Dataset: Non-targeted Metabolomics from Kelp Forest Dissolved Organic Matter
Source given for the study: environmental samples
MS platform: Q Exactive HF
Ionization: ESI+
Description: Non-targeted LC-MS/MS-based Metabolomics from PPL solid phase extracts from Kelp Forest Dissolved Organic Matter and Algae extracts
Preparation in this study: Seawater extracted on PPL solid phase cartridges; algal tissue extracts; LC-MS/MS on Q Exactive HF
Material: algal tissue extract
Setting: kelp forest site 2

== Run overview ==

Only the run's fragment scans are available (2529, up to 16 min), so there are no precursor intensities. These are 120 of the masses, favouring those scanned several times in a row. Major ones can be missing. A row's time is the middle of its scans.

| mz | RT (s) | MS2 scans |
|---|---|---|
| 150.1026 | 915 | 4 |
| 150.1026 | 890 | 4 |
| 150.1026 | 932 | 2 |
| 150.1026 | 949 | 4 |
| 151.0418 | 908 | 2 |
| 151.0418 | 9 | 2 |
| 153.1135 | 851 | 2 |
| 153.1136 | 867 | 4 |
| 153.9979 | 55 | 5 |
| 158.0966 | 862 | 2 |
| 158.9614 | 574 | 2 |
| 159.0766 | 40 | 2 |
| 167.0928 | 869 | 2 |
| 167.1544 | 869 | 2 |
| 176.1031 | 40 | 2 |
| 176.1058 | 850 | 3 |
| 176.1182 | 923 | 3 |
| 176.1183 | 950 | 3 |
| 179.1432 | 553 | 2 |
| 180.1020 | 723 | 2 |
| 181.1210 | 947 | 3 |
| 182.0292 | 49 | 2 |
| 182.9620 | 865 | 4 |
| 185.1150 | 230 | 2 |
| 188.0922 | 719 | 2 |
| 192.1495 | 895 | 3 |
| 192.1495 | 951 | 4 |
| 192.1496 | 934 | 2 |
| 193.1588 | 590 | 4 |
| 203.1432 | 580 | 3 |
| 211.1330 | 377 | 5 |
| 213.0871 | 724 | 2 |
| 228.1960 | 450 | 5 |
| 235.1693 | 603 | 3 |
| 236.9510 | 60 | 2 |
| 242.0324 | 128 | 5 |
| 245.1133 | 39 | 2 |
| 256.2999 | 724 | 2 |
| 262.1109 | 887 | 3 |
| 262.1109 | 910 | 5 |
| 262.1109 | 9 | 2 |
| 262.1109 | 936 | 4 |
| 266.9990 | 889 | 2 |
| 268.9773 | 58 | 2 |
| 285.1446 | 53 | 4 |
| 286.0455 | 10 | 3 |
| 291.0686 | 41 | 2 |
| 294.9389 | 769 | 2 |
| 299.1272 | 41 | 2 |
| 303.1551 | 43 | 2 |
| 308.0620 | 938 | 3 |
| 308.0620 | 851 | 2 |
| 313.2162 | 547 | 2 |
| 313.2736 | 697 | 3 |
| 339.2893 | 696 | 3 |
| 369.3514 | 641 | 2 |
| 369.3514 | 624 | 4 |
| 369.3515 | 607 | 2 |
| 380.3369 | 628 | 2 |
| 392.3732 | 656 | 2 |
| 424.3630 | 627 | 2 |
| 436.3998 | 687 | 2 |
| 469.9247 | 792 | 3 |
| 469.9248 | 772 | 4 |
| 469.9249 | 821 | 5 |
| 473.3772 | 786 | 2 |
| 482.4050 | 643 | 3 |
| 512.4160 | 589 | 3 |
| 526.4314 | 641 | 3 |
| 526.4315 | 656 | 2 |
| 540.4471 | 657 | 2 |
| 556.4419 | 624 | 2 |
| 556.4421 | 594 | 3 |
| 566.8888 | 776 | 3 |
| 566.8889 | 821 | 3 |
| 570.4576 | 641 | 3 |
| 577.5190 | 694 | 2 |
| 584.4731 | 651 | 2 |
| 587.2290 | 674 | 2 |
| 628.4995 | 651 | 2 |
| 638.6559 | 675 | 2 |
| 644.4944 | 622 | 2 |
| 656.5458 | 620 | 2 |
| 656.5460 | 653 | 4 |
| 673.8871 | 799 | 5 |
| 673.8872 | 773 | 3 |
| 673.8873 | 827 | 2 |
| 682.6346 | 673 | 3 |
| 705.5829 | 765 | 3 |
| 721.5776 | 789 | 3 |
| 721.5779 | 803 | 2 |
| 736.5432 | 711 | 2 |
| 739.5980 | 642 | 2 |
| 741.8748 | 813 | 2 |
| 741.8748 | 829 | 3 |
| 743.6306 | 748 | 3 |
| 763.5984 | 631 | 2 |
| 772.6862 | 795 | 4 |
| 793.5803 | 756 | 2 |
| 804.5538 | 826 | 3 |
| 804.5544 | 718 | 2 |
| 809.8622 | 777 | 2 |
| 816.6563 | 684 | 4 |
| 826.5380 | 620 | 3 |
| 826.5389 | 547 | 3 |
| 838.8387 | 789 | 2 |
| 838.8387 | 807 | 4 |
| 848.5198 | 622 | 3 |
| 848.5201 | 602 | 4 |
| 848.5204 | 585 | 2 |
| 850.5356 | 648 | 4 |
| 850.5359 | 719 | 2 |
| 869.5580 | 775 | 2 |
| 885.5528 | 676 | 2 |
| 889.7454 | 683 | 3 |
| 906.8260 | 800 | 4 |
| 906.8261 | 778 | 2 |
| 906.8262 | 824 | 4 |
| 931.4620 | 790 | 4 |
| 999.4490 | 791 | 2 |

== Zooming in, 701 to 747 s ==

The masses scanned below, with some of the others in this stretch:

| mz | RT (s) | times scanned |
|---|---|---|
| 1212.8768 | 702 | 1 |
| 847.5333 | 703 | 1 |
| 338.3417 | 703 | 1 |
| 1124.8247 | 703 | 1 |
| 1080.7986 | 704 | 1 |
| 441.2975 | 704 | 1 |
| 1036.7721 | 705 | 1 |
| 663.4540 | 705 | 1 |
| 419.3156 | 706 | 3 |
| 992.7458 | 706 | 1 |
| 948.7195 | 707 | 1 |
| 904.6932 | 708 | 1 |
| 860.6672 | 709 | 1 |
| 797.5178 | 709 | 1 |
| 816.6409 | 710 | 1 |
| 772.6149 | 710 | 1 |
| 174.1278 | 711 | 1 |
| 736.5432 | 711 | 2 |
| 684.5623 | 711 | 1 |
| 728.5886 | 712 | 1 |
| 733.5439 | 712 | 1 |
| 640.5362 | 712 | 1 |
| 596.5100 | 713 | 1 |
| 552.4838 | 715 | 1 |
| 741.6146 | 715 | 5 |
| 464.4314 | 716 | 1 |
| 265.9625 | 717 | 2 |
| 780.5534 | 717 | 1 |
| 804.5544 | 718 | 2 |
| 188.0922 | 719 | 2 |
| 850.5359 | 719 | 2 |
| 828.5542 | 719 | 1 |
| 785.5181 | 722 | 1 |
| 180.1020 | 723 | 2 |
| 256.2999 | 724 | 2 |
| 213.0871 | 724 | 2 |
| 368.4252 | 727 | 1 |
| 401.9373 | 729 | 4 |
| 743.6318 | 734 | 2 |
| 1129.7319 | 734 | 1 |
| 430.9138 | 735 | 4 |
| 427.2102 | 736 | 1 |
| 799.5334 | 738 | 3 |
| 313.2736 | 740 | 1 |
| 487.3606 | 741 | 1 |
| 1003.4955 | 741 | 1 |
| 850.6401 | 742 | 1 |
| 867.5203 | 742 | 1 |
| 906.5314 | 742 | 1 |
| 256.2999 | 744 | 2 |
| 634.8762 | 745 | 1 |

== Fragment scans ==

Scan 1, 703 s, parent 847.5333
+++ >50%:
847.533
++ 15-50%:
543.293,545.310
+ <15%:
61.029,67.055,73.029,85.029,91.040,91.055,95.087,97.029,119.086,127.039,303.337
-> By mass alone: 127.039 C6H7O3+, 119.086 C9H11+, 97.029 C5H5O2+, 91.055 C7H7+, 91.040 C3H7O3+, 85.029 C4H5O2+, 73.029 C3H5O2+, 67.055 C5H7+, 61.029 C2H5O2+. Commonly read as 91.055 (benzyl or tropylium), though other structures fit.

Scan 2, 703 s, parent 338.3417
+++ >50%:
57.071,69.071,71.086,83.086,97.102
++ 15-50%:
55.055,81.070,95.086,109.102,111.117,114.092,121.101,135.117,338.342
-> Ion C22H44NO+, likely [M+H]+ of C22H43NO; structure open. Class: Fatty Acyls.
Fragment ions: m/z 55.055 C4H7+; m/z 57.071 C4H9+; m/z 69.071 C5H9+; m/z 71.086 C5H11+; m/z 81.070 C6H9+; m/z 83.086 C6H11+; m/z 95.086 C7H11+; m/z 97.102 C7H13+; m/z 109.102 C8H13+; m/z 111.117 C8H15+; m/z 114.092 C6H12NO+; m/z 121.101 C9H13+; m/z 135.117 C10H15+; m/z 338.342 C22H44NO+ (precursor)

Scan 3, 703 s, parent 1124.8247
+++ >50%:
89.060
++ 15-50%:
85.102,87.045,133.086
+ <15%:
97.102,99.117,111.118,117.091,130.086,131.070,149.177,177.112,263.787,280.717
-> Tentatively CCCCCCCCCCCCCCCCCCOCCOCCOCCOCCOCCOCCOCCOCCOCCOCCOCCOCCOCCOCCOCCOCCOCCOCCOCCO or a related isomer (C56H114O20, [M+NH4]+).
Fragment ions: m/z 85.102 C6H13+; m/z 87.045 C4H7O2+; m/z 89.060 C4H9O2+; m/z 97.102 C7H13+; m/z 117.091 C6H13O2+; m/z 133.086 C6H13O3+; m/z 177.112 C8H17O4+
Structure candidates for C56H114O20 [M+NH4]+, most likely first: 41% CCCCCCCCCCCCCCCCCCOCCOCCOCCOCCOCCOCCOCCOCCOCCOCCOCCOCCOCCOCCOCCOCCOCCOCCOCCO; 59% something else

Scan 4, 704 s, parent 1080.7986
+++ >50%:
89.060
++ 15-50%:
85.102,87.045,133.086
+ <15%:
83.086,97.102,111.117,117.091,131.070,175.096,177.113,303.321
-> Ion C54H114NO19+, likely [M+NH4]+ of C54H110O19; structure open. Class: Organooxygen compounds.
Fragment ions: m/z 83.086 C6H11+; m/z 85.102 C6H13+; m/z 87.045 C4H7O2+; m/z 89.060 C4H9O2+; m/z 97.102 C7H13+; m/z 111.117 C8H15+; m/z 117.091 C6H13O2+; m/z 133.086 C6H13O3+; m/z 177.113 C8H17O4+
Structure candidates for C54H110O19 [M+NH4]+, most likely first: 48% CCCCCCCCCCCCCCCCCCOCCOCCOCCOCCOCCOCCOCCOCCOCCOCCOCCOCCOCCOCCOCCOCCOCCOCCO; 52% something else

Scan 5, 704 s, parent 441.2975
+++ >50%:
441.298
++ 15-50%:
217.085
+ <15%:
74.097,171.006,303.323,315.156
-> Tentatively Diisononyl phthalate, CC(C)CCCCCCOC(=O)c1ccccc1C(=O)OCCCCCCC(C)C or a related isomer (C26H42O4, [M+Na]+). Class: Benzene and substituted derivatives.
Fragment ions: m/z 217.085 C11H14NaO3+; m/z 441.298 C26H42NaO4+ (precursor)
Structure candidates for C26H42O4 [M+Na]+, most likely first: 41% Diisononyl phthalate, CC(C)CCCCCCOC(=O)c1ccccc1C(=O)OCCCCCCC(C)C; 5% Bis(3,5,5-trimethylhexyl) phthalate, CC(CCOC(=O)c1ccccc1C(=O)OCCC(C)CC(C)(C)C)CC(C)(C)C; 5% bis(2-ethylheptyl) benzene-1,2-dicarboxylate, CCCCCC(CC)COC(=O)c1ccccc1C(=O)OCC(CC)CCCCC; 49% something else

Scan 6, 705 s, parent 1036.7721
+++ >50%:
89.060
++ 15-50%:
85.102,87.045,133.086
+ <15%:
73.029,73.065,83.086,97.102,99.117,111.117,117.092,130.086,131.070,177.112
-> Ion C52H110NO18+, likely [M+NH4]+ of C52H106O18; structure open.
Fragment ions: m/z 73.065 C4H9O+; m/z 83.086 C6H11+; m/z 85.102 C6H13+; m/z 87.045 C4H7O2+; m/z 89.060 C4H9O2+; m/z 97.102 C7H13+; m/z 117.092 C6H13O2+; m/z 133.086 C6H13O3+; m/z 177.112 C8H17O4+
Structure candidates for C52H106O18 [M+NH4]+, most likely first: 48% CCCCCCCCCCCCCCCCCCOCCOCCOCCOCCOCCOCCOCCOCCOCCOCCOCCOCCOCCOCCOCCOCCOCCO; 52% something else

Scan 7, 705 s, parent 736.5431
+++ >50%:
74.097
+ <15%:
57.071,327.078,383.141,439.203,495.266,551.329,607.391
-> By mass alone: 74.097 C4H12N+, 57.071 C4H9+. Candidate ion formulas, none certain: C46H75NO4P+ 0.16.

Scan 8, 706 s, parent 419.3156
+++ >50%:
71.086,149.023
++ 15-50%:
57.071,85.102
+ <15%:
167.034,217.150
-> Ion C26H43O4+, likely [M+H]+ of C26H42O4; structure open. Class: Benzene and substituted derivatives.
Fragment ions: m/z 57.071 C4H9+; m/z 71.086 C5H11+; m/z 85.102 C6H13+; m/z 149.023 C8H5O3+

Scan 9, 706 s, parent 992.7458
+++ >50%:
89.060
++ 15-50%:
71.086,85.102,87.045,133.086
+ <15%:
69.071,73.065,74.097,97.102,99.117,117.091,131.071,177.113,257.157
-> Ion C50H106NO17+, likely [M+NH4]+ of C50H102O17; structure open.
Fragment ions: m/z 71.086 C5H11+; m/z 73.065 C4H9O+; m/z 85.102 C6H13+; m/z 87.045 C4H7O2+; m/z 89.060 C4H9O2+; m/z 97.102 C7H13+; m/z 117.091 C6H13O2+; m/z 131.071 C6H11O3+; m/z 133.086 C6H13O3+; m/z 177.113 C8H17O4+
Structure candidates for C50H102O17 [M+NH4]+, most likely first: 52% CCCCCCCCCCCCCCCCCCOCCOCCOCCOCCOCCOCCOCCOCCOCCOCCOCCOCCOCCOCCOCCOCCO; 4% CC(C)CCCCCCCCCCCCCCCOCCOCCOCCOCCOCCOCCOCCOCCOCCOCCOCCOCCOCCOCCOCCOCCO; 44% something else

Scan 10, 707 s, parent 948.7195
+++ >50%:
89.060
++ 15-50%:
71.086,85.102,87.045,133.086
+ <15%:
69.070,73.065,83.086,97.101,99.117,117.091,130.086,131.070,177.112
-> Ion C48H102NO16+, likely [M+NH4]+ of C48H98O16; structure open.
Fragment ions: m/z 71.086 C5H11+; m/z 73.065 C4H9O+; m/z 83.086 C6H11+; m/z 85.102 C6H13+; m/z 87.045 C4H7O2+; m/z 89.060 C4H9O2+; m/z 97.101 C7H13+; m/z 117.091 C6H13O2+; m/z 133.086 C6H13O3+; m/z 177.112 C8H17O4+
Structure candidates for C48H98O16 [M+NH4]+, most likely first: 48% CCCCCCCCCCCCCCCCCCOCCOCCOCCOCCOCCOCCOCCOCCOCCOCCOCCOCCOCCOCCOCCO; 52% something else

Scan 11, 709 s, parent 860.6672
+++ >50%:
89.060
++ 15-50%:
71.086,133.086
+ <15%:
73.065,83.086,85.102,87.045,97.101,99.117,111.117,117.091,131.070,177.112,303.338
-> Ion C44H94NO14+, likely [M+NH4]+ of C44H90O14; structure open.
Fragment ions: m/z 71.086 C5H11+; m/z 73.065 C4H9O+; m/z 85.102 C6H13+; m/z 87.045 C4H7O2+; m/z 89.060 C4H9O2+; m/z 97.101 C7H13+; m/z 99.117 C7H15+; m/z 111.117 C8H15+; m/z 117.091 C6H13O2+; m/z 133.086 C6H13O3+; m/z 177.112 C8H17O4+
Structure candidates for C44H90O14 [M+NH4]+, most likely first: 51% CCCCCCCCCCCCCCCCCCOCCOCCOCCOCCOCCOCCOCCOCCOCCOCCOCCOCCOCCO; 49% something else

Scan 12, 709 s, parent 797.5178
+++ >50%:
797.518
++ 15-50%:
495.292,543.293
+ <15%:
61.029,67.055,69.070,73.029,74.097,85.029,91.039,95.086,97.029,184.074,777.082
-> Best ion formula, uncertain: C45H74NaO10+. This ion alone may not settle the call.
Fragment ions: m/z 61.029 C2H5O2+; m/z 67.055 C5H7+; m/z 69.070 C5H9+; m/z 73.029 C3H5O2+; m/z 85.029 C4H5O2+; m/z 91.039 C3H7O3+; m/z 95.086 C7H11+; m/z 97.029 C5H5O2+; m/z 543.293 C29H44NaO8+; m/z 797.518 C45H74NaO10+ (precursor)

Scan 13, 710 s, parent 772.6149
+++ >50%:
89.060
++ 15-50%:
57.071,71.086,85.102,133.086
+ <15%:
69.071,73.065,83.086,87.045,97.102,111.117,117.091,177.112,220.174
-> Tentatively CCCCCCCCCCCCCCCCCCOCCOCCOCCOCCOCCOCCOCCOCCOCCOCCOCCO or a related isomer (C40H82O12, [M+NH4]+). Class: Organooxygen compounds.
Fragment ions: m/z 57.071 C4H9+; m/z 69.071 C5H9+; m/z 71.086 C5H11+; m/z 73.065 C4H9O+; m/z 83.086 C6H11+; m/z 85.102 C6H13+; m/z 87.045 C4H7O2+; m/z 89.060 C4H9O2+; m/z 97.102 C7H13+; m/z 117.091 C6H13O2+; m/z 133.086 C6H13O3+; m/z 177.112 C8H17O4+

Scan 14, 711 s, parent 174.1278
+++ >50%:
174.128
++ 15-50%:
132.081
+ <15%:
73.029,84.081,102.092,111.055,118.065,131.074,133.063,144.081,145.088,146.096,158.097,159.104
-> Tentatively 2,2,4-Trimethyl-1,2-dihydroquinoline, CC1=CC(C)(C)Nc2ccccc21 or a related isomer (C12H15N, [M+H]+). Class: Quinolines and derivatives.
Fragment ions: m/z 84.081 C5H10N+ (loss of C7H6); m/z 118.065 C8H8N+ (loss of C4H8); m/z 132.081 C9H10N+ (loss of C3H6); m/z 144.081 C10H10N+ (loss of C2H6); m/z 145.088 C10H11N+•; m/z 146.096 C10H12N+ (loss of C2H4); m/z 158.097 C11H12N+ (loss of CH4); m/z 159.104 C11H13N+•; m/z 174.128 C12H16N+ (precursor)
Structure candidates for C12H15N [M+H]+, most likely first: 45% 2,2,4-Trimethyl-1,2-dihydroquinoline, CC1=CC(C)(C)Nc2ccccc21; 55% something else

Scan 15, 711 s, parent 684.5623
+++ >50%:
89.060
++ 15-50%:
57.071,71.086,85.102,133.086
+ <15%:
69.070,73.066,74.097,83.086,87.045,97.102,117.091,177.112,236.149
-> Tentatively CCCCCCCCCCCCCCCCCCOCCOCCOCCOCCOCCOCCOCCOCCOCCO or a related isomer (C36H74O10, [M+NH4]+). Class: Organooxygen compounds.
Fragment ions: m/z 57.071 C4H9+; m/z 69.070 C5H9+; m/z 71.086 C5H11+; m/z 73.066 C4H9O+; m/z 83.086 C6H11+; m/z 85.102 C6H13+; m/z 87.045 C4H7O2+; m/z 97.102 C7H13+; m/z 117.091 C6H13O2+; m/z 236.149 C10H22NO5+

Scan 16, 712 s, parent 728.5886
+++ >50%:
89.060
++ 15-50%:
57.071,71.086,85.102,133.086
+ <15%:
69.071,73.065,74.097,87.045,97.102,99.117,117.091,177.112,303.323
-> Tentatively CCCCCCCCCCCCCCCCCCOCCOCCOCCOCCOCCOCCOCCOCCOCCOCCO or a related isomer (C38H78O11, [M+NH4]+). Class: Organooxygen compounds.
Fragment ions: m/z 57.071 C4H9+; m/z 69.071 C5H9+; m/z 71.086 C5H11+; m/z 73.065 C4H9O+; m/z 85.102 C6H13+; m/z 87.045 C4H7O2+; m/z 97.102 C7H13+; m/z 99.117 C7H15+; m/z 117.091 C6H13O2+

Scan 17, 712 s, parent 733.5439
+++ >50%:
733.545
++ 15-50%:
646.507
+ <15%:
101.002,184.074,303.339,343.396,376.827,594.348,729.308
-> Appears at about the same time as scan 16, and together they fit one molecule, C38H78O11, as [M+NH4]+ there and [M+Na]+ here. So this ion is probably C38H78NaO11+.

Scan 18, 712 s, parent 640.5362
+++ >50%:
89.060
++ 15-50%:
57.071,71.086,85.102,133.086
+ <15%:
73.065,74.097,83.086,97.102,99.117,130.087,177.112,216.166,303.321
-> Tentatively CCCCCCCCCCCCCCCCCCOCCOCCOCCOCCOCCOCCOCCOCCO or a related isomer (C34H70O9, [M+NH4]+). Class: Organooxygen compounds.
Fragment ions: m/z 57.071 C4H9+; m/z 71.086 C5H11+; m/z 73.065 C4H9O+; m/z 85.102 C6H13+; m/z 97.102 C7H13+; m/z 99.117 C7H15+

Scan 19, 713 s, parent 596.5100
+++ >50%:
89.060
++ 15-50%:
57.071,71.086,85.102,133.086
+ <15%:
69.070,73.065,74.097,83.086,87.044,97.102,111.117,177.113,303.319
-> Ion C32H70NO8+, likely [M+NH4]+ of C32H66O8; structure open. Class: Organooxygen compounds.
Fragment ions: m/z 57.071 C4H9+; m/z 69.070 C5H9+; m/z 71.086 C5H11+; m/z 73.065 C4H9O+; m/z 85.102 C6H13+; m/z 97.102 C7H13+
Structure candidates for C32H66O8 [M+NH4]+, most likely first: 49% CCCCCCCCCCCCCCCCCCOCCOCCOCCOCCOCCOCCOCCO; 51% something else

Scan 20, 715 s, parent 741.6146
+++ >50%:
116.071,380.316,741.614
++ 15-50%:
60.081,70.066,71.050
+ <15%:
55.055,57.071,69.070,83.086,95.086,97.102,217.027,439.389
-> By mass alone: 116.071 C5H10NO2+, 97.102 C7H13+, 95.086 C7H11+, 83.086 C6H11+, 71.050 C4H7O+, 70.066 C4H8N+, 69.070 C5H9+, 60.081 C3H10N+, 57.071 C4H9+. Commonly read as 70.066 (proline immonium), though other structures fit.

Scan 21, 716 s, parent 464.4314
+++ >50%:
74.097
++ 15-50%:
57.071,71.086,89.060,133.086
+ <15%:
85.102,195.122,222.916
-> The ion is C26H58NO5+. Class: Organooxygen compounds. A better scan would help confirm this.
Fragment ions: m/z 57.071 C4H9+; m/z 71.086 C5H11+; m/z 85.102 C6H13+

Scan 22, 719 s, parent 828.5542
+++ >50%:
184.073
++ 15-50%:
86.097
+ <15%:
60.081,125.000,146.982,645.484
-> Probably PC 40:9, C48H78NO8P, as [M+H]+.
Fragment ions: m/z 60.081 C3H10N+; m/z 86.097 C5H12N+; m/z 125.000 C2H6O4P+; m/z 184.073 C5H15NO4P+

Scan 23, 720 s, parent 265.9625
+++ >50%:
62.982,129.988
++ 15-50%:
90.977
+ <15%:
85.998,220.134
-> Likely inorganic or metal-containing ion.

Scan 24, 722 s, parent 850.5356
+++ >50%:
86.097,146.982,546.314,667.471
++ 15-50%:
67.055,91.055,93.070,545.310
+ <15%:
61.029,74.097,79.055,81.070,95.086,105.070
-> Appears at about the same time as scan 22, and the two masses fit one molecule, C48H78NO8P, as [M+H]+ there and [M+Na]+ here. That would make the ion C48H78NNaO8P+.
Fragment ions: m/z 61.029 C2H5O2+; m/z 67.055 C5H7+; m/z 74.097 C4H12N+; m/z 79.055 C6H7+; m/z 81.070 C6H9+; m/z 86.097 C5H12N+; m/z 91.055 C7H7+; m/z 93.070 C7H9+; m/z 95.086 C7H11+; m/z 105.070 C8H9+; m/z 146.982 C2H5NaO4P+; m/z 546.314 C32H46NNaO3P+

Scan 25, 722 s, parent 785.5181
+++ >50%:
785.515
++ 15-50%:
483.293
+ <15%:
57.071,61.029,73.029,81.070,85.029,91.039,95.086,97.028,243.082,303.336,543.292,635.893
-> By mass alone: 97.028 C5H5O2+, 95.086 C7H11+, 91.039 C3H7O3+, 85.029 C4H5O2+, 81.070 C6H9+, 73.029 C3H5O2+, 61.029 C2H5O2+, 57.071 C4H9+.

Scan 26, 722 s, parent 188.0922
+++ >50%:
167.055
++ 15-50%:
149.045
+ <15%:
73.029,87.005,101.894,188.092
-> Likely siloxane background ion.

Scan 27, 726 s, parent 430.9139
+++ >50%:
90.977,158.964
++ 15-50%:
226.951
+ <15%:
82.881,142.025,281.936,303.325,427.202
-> Likely salt cluster ion.

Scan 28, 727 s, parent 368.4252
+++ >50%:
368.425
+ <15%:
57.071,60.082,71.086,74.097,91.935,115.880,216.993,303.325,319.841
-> Best ion formula, uncertain: C25H54N+.

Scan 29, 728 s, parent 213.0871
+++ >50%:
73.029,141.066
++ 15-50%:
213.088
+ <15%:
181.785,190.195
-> Ion C9H13N2O4+, likely [M+H]+ of C9H12N2O4; structure open.
Fragment ions: m/z 73.029 C3H5O2+; m/z 141.066 C6H9N2O2+ (loss of C3H4O2); m/z 213.088 C9H13N2O4+ (precursor)

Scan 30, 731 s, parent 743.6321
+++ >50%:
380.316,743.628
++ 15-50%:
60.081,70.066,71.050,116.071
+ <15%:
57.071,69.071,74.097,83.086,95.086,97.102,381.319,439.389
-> By mass alone: 116.071 C5H10NO2+, 97.102 C7H13+, 95.086 C7H11+, 83.086 C6H11+, 74.097 C4H12N+, 71.050 C4H7O+, 70.066 C4H8N+, 69.071 C5H9+, 60.081 C3H10N+, 57.071 C4H9+. Commonly read as 70.066 (proline immonium), though other structures fit.

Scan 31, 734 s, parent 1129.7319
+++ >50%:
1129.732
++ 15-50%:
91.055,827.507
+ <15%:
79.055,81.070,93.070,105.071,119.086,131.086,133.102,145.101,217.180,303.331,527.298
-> By mass alone: 145.101 C11H13+, 133.102 C10H13+, 131.086 C10H11+, 119.086 C9H11+, 105.071 C8H9+, 93.070 C7H9+, 91.055 C7H7+, 81.070 C6H9+, 79.055 C6H7+. Commonly read as 91.055 (benzyl or tropylium), though other structures fit.

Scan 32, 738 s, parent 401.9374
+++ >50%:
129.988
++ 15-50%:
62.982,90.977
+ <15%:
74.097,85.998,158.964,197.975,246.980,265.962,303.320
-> Likely inorganic or metal-containing ion.

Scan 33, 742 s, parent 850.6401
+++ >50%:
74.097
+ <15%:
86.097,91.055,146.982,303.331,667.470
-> By mass alone: 86.097 C5H12N+, 74.097 C4H12N+.

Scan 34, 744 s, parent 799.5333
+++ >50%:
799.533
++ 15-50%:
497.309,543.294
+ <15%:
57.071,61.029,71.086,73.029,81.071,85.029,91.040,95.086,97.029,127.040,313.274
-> Ion C45H76NaO10+, likely [M+Na]+ of C45H76O10; structure open.
Fragment ions: m/z 57.071 C4H9+; m/z 61.029 C2H5O2+; m/z 71.086 C5H11+; m/z 73.029 C3H5O2+; m/z 81.071 C6H9+; m/z 85.029 C4H5O2+; m/z 91.040 C3H7O3+; m/z 95.086 C7H11+; m/z 97.029 C5H5O2+; m/z 127.040 C6H7O3+; m/z 313.274 C19H37O3+; m/z 497.309 C25H46NaO8+; m/z 543.294 C29H44NaO8+; m/z 799.533 C45H76NaO10+ (precursor)

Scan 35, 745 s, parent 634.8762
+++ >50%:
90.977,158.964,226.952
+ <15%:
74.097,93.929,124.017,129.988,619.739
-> Likely salt cluster ion.

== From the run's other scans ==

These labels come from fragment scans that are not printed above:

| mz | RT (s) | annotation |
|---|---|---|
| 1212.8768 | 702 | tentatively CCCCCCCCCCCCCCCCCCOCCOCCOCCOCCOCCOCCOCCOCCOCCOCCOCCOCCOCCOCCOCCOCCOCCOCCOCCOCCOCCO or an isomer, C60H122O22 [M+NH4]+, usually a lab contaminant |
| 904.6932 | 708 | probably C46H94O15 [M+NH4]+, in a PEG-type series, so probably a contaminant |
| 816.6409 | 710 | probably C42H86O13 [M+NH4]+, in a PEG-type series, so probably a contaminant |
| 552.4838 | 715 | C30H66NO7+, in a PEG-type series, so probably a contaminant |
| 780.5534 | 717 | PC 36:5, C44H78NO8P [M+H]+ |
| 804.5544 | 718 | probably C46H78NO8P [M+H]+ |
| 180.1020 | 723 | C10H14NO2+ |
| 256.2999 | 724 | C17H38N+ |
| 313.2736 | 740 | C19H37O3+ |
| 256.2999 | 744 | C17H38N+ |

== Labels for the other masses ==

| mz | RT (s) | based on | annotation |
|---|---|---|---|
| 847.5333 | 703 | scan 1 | no label |
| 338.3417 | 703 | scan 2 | probably C22H43NO [M+H]+ |
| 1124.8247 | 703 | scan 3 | tentatively CCCCCCCCCCCCCCCCCCOCCOCCOCCOCCOCCOCCOCCOCCOCCOCCOCCOCCOCCOCCOCCOCCOCCOCCOCCO or an isomer, C56H114O20 [M+NH4]+, usually a lab contaminant |
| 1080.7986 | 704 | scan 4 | probably C54H110O19 [M+NH4]+, in a PEG-type series, so probably a contaminant |
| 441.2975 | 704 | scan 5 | tentatively Diisononyl phthalate or an isomer, C26H42O4 [M+Na]+, usually a lab contaminant |
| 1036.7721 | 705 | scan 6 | probably C52H106O18 [M+NH4]+, in a PEG-type series, so probably a contaminant |
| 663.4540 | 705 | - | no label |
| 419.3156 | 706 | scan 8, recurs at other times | probably C26H42O4 [M+H]+ (perhaps background, or a peak's tail) |
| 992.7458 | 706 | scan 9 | probably C50H102O17 [M+NH4]+, in a PEG-type series, so probably a contaminant |
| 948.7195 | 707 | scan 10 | probably C48H98O16 [M+NH4]+, in a PEG-type series, so probably a contaminant |
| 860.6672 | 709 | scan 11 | probably C44H90O14 [M+NH4]+, in a PEG-type series, so probably a contaminant |
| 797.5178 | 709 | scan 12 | tentatively C45H74NaO10+ |
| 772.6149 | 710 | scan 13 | tentatively CCCCCCCCCCCCCCCCCCOCCOCCOCCOCCOCCOCCOCCOCCOCCOCCOCCO or an isomer, C40H82O12 [M+NH4]+, usually a lab contaminant |
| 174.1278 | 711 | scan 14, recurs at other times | tentatively 2,2,4-Trimethyl-1,2-dihydroquinoline or an isomer, C12H15N [M+H]+, usually a lab contaminant (perhaps background, or a peak's tail) |
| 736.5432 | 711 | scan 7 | no label |
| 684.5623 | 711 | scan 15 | tentatively CCCCCCCCCCCCCCCCCCOCCOCCOCCOCCOCCOCCOCCOCCOCCO or an isomer, C36H74O10 [M+NH4]+, usually a lab contaminant |
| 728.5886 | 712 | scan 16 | tentatively CCCCCCCCCCCCCCCCCCOCCOCCOCCOCCOCCOCCOCCOCCOCCOCCO or an isomer, C38H78O11 [M+NH4]+, usually a lab contaminant |
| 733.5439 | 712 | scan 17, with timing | probably [M+Na]+ of the molecule that gives 728.5886 (C38H78O11), usually a lab contaminant |
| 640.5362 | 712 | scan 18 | tentatively CCCCCCCCCCCCCCCCCCOCCOCCOCCOCCOCCOCCOCCOCCO or an isomer, C34H70O9 [M+NH4]+, usually a lab contaminant |
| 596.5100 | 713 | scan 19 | probably C32H66O8 [M+NH4]+, in a PEG-type series, so probably a contaminant |
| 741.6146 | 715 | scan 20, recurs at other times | no label (perhaps background, or a peak's tail) |
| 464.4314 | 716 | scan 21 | probably C26H58NO5+ |
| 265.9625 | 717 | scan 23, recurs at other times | probably an inorganic or metal-containing ion (perhaps background, or a peak's tail) |
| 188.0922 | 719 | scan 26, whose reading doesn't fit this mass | no label |
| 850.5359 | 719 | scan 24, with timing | probably [M+Na]+ of the molecule that gives 828.5542 (likely PC 40:9) |
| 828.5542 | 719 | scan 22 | likely PC 40:9, C48H78NO8P [M+H]+ |
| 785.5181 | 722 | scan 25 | no label |
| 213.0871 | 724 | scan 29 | probably C9H12N2O4 [M+H]+ |
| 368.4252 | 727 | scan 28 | tentatively C25H54N+ |
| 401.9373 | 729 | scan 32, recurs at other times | probably an inorganic or metal-containing ion (perhaps background, or a peak's tail) |
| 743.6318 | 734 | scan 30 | no label |
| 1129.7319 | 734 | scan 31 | no label |
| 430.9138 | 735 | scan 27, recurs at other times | probably a salt cluster ion (perhaps background, or a peak's tail) |
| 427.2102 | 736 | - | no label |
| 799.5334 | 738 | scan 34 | probably C45H76O10 [M+Na]+ |
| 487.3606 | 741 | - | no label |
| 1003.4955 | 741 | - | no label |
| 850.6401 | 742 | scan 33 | no label |
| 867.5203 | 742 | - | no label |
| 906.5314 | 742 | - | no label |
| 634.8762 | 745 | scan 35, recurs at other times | probably a salt cluster ion (perhaps background, or a peak's tail) |

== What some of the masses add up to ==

- At 712 s, 2 masses probably come from one molecule, tentatively CCCCCCCCCCCCCCCCCCOCCOCCOCCOCCOCCOCCOCCOCCOCCOCCO or an isomer (C38H78O11), usually a lab contaminant: 728.5886 [M+NH4]+ and 733.5439 [M+Na]+.
- At 719 s, 2 masses probably come from one molecule, likely PC 40:9 (C48H78NO8P): 828.5542 [M+H]+ and 850.5359 [M+Na]+.